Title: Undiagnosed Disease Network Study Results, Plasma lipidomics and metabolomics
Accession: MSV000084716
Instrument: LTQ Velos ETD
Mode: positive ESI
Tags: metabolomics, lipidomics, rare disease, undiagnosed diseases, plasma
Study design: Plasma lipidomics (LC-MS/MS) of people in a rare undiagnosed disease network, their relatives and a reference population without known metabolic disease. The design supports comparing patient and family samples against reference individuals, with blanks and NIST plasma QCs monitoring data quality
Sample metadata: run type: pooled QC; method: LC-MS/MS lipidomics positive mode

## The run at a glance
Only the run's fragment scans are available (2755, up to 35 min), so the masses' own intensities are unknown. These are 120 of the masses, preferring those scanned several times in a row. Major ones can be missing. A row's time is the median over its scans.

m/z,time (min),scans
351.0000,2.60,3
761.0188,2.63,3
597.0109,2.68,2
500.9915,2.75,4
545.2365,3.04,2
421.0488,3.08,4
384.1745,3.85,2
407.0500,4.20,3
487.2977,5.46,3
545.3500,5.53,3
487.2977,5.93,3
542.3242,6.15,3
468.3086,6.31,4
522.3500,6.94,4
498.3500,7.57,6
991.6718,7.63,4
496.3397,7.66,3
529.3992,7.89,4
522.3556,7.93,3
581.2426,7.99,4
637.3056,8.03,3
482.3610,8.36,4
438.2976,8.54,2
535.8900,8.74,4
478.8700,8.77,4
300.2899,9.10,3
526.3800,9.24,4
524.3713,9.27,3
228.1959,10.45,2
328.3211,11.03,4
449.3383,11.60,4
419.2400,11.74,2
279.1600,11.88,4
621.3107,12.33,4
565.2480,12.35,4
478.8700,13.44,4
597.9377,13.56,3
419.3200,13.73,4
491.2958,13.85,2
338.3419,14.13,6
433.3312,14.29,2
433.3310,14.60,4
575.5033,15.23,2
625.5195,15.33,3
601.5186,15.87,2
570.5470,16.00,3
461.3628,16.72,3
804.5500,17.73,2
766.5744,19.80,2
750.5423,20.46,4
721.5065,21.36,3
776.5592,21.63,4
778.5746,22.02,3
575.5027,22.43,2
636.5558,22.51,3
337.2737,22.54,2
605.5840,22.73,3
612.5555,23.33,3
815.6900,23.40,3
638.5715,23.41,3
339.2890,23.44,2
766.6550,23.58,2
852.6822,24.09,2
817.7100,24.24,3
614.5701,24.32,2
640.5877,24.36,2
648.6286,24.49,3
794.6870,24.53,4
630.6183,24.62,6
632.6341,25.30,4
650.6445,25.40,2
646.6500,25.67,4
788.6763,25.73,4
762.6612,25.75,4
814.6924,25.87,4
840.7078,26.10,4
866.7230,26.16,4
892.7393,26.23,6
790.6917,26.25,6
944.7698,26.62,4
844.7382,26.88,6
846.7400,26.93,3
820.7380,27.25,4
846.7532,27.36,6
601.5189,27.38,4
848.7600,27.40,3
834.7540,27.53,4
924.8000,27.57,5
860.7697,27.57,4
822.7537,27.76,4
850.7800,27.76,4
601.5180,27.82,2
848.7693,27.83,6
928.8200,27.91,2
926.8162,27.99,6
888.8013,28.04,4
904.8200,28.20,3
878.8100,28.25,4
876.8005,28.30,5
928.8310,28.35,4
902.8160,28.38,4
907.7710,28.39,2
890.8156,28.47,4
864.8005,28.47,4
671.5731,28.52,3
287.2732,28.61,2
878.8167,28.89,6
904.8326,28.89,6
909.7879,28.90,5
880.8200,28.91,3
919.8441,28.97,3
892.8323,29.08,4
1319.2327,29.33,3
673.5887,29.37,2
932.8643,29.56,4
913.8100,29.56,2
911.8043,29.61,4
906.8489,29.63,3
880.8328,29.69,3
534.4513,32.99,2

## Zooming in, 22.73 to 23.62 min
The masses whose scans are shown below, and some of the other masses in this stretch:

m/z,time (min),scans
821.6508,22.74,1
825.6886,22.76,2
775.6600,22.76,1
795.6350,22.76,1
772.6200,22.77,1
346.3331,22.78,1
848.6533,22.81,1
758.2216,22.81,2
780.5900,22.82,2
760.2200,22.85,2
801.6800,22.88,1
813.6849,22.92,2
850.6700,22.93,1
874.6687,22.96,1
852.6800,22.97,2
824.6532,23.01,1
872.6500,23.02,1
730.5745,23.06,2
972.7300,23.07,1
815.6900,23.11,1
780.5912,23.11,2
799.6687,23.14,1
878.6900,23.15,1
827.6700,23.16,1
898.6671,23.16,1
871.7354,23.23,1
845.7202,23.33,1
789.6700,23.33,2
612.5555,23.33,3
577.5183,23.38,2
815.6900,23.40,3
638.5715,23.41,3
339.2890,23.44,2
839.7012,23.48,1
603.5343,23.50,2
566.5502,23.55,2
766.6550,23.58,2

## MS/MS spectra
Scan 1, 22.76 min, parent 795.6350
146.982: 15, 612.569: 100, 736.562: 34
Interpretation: Likely formula C44H89N2O6P ([M+Na]+, ion C44H89N2NaO6P+). Confidence 0.78. Class: Sphingolipids.
Peak formulas, by exact mass: 736.562 C41H80NNaO6P+ (loss of C3H9N); 146.982 C2H5NaO4P+

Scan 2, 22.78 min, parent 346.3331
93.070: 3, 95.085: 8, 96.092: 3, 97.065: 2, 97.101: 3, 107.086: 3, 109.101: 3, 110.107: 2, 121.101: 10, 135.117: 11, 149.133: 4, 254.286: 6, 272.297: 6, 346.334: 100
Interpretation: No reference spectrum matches. No confident formula. Small ions: 135.117 C10H15+, 121.101 C9H13+, 109.101 C8H13+, 107.086 C8H11+, 97.101 C7H13+, 97.065 C6H9O+, 95.085 C7H11+, 93.070 C7H9+.

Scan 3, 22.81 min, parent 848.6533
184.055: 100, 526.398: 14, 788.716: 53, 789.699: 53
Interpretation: Ion formula probably C50H91NO7P+. A better scan would help confirm this. Much of the strong signal is not assigned to this ion.

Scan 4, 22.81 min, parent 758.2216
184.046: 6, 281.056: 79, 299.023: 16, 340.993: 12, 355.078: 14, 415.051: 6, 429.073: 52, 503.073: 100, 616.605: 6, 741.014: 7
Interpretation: Likely siloxane background ion. A better scan would help confirm this. Confidence 0.93.

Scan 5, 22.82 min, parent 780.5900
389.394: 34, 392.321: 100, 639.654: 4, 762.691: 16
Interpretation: Ion formula C45H83NO7P+; adduct and structure open. A better scan would help confirm this. Confidence 0.98.

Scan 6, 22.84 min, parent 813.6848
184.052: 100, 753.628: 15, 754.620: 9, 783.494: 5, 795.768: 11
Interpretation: Probably SM 42:2;O2, C47H93N2O6P, as [M+H]+. Confidence 0.77.
Peak formulas, by exact mass: 753.628 C44H86N2O5P+ (loss of C3H8O)

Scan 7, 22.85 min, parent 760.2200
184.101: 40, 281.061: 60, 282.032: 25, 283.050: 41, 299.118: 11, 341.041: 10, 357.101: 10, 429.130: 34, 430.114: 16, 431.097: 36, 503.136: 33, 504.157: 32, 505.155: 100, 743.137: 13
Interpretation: Likely siloxane background ion. A better scan would help confirm this. Confidence 0.93.

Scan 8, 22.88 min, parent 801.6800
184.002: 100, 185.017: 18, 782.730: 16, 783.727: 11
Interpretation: Ion formula probably C46H94N2O6P+. This ion alone may not settle the call.

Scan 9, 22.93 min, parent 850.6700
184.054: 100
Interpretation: Ion formula probably C50H93NO7P+. A better scan would help confirm this.

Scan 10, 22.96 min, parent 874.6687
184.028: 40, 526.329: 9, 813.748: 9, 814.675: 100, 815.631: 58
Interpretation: Ion formula probably C52H93NO7P+. A better scan would help confirm this.

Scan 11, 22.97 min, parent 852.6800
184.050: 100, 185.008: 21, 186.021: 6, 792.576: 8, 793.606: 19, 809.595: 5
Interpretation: Ion formula probably C50H95NO7P+. A better scan would help confirm this. Confidence 0.82.

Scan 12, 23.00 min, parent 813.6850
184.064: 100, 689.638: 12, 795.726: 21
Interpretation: Probably SM 42:2;O2, C47H93N2O6P, as [M+H]+. Confidence 0.70.

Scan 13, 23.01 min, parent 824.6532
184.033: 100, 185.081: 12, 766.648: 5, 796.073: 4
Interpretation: Ion formula probably C48H91NO7P+. A better scan would help confirm this.

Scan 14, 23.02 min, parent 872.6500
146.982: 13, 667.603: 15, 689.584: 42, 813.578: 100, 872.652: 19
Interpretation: Likely formula C50H92NO7P ([M+Na]+, ion C50H92NNaO7P+). Confidence 0.97.
Peak formulas, by exact mass: 872.652 C50H92NNaO7P+ (precursor); 813.578 C47H83NaO7P+ (loss of C3H9N); 146.982 C2H5NaO4P+

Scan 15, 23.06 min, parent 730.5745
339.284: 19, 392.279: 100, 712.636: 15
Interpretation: Likely formula C41H80NO7P ([M+H]+, ion C41H81NO7P+). Confidence 0.82.
Peak formulas, by exact mass: 392.279 C23H38NO4+

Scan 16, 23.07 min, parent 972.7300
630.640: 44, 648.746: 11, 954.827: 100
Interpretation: Ion formula probably C54H102NO13+. A better scan would help confirm this. Much of the strong signal is not assigned to this ion.

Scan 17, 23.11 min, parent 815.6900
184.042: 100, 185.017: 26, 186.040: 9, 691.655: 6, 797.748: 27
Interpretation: Ion formula probably C47H94N2O6P+. The selected precursor is its M+2 isotope peak.

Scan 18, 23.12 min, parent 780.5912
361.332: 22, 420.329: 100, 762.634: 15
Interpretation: Ion formula probably C45H83NO7P+.

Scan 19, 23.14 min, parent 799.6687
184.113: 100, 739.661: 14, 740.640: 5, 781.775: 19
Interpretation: Likely formula C46H93N2O7P ([M+H-H2O]+, ion C46H92N2O6P+). Confidence 0.72.
Peak formulas, by exact mass: 184.113 C13H14N+

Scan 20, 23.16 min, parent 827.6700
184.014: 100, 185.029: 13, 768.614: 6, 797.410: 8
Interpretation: Ion formula probably C48H93NO7P+. The selected precursor is its M+1 isotope peak.

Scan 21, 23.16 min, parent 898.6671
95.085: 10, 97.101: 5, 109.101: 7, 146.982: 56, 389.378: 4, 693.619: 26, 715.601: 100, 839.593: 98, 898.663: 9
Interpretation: A weak lead: PC O-44:6, C52H94NO7P, [M+Na]+. Confidence 0.67.
Peak formulas, by exact mass: 898.663 C52H94NNaO7P+ (precursor); 839.593 C49H85NaO7P+ (loss of C3H9N); 693.619 C47H81O3+; 389.378 C27H49O+; 146.982 C2H5NaO4P+; 109.101 C8H13+; 97.101 C7H13+; 95.085 C7H11+

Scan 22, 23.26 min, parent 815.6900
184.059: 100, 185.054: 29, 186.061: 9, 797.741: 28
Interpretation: Ion formula probably C47H94N2O6P+. The selected precursor is its M+2 isotope peak.

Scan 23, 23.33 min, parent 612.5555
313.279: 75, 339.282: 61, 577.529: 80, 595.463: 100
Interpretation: Ion formula C37H74NO5+; adduct and structure open. A better scan would help confirm this. Much of the strong signal is not assigned to this ion.

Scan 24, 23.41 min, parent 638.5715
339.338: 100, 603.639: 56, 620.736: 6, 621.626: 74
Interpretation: Ion formula probably C39H76NO5+. A better scan would help confirm this. Much of the strong signal is not assigned to this ion.

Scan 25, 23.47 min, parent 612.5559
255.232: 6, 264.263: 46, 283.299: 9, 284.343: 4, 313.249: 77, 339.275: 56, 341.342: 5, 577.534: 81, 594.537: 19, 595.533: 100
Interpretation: Ion formula C37H74NO5+; adduct and structure open. A better scan would help confirm this.

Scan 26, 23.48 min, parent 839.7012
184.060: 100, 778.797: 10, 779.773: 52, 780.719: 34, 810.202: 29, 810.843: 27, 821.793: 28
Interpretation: Ion formula probably C49H96N2O6P+. A better scan would help confirm this.

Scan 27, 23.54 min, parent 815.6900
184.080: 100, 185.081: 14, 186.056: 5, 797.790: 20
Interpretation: Ion formula probably C47H94N2O6P+. The selected precursor is its M+2 isotope peak.

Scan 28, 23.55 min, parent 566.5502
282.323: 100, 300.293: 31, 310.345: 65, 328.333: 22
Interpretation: Ion formula probably C36H72NO3+. A better scan would help confirm this.

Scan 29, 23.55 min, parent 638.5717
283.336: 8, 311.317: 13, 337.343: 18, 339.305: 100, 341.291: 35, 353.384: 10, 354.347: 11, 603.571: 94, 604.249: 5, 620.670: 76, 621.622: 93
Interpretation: Ion formula probably C39H76NO5+. Much of the strong signal is not assigned to this ion.

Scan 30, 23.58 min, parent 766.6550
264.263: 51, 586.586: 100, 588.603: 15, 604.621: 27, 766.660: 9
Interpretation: Ion formula probably C46H88NO7+.

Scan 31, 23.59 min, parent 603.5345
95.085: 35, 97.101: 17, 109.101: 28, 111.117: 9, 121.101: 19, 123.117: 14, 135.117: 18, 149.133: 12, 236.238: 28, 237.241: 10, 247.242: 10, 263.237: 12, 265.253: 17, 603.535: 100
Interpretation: Likely formula C39H72O5 ([M+H-H2O]+, ion C39H71O4+). Confidence 0.87. Class: Glycerolipids.
Peak formulas, by exact mass: 603.535 C39H71O4+ (precursor); 265.253 C18H33O+; 263.237 C18H31O+; 247.242 C18H31+; 149.133 C11H17+; 135.117 C10H15+; 123.117 C9H15+; 121.101 C9H13+; 111.117 C8H15+; 109.101 C8H13+; 97.101 C7H13+; 95.085 C7H11+

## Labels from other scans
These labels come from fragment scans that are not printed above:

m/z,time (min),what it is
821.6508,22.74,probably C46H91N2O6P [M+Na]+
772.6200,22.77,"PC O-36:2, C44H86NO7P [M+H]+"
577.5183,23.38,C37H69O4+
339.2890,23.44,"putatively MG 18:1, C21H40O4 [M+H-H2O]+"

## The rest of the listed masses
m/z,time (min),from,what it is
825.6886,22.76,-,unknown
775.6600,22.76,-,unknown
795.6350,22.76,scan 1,probably C44H89N2O6P [M+Na]+
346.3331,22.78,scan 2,unknown
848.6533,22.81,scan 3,tentatively C50H91NO7P+ (the spectrum may be mixed)
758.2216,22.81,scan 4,probably a siloxane background ion
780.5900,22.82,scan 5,probably C45H83NO7P+
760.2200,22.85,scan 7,probably a siloxane background ion
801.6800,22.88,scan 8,tentatively C46H94N2O6P+
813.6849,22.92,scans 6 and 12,"likely SM 42:2;O2, C47H93N2O6P [M+H]+"
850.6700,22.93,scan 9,tentatively C50H93NO7P+
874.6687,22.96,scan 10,tentatively C52H93NO7P+
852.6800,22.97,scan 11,tentatively C50H95NO7P+
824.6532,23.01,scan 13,tentatively C48H91NO7P+
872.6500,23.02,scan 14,probably C50H92NO7P [M+Na]+
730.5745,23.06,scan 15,probably C41H80NO7P [M+H]+
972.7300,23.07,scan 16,tentatively C54H102NO13+ (the spectrum may be mixed)
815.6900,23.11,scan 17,perhaps an isotope peak of C47H94N2O6P+
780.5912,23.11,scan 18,tentatively C45H83NO7P+
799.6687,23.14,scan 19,probably C46H93N2O7P [M+H-H2O]+
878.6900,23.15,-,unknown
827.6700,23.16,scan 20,perhaps an isotope peak of C48H93NO7P+
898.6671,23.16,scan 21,"tentatively PC O-44:6, C52H94NO7P [M+Na]+"
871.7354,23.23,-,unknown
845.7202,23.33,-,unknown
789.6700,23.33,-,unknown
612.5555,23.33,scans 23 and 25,probably C37H74NO5+ (the spectrum may be mixed)
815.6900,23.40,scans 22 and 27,perhaps an isotope peak of C47H94N2O6P+
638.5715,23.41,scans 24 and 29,tentatively C39H76NO5+ (the spectrum may be mixed)
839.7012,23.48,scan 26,tentatively C49H96N2O6P+
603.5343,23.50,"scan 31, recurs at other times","probably C39H72O5 [M+H-H2O]+ (perhaps background, or a peak's tail)"
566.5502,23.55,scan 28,tentatively C36H72NO3+
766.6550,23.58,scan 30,tentatively C46H88NO7+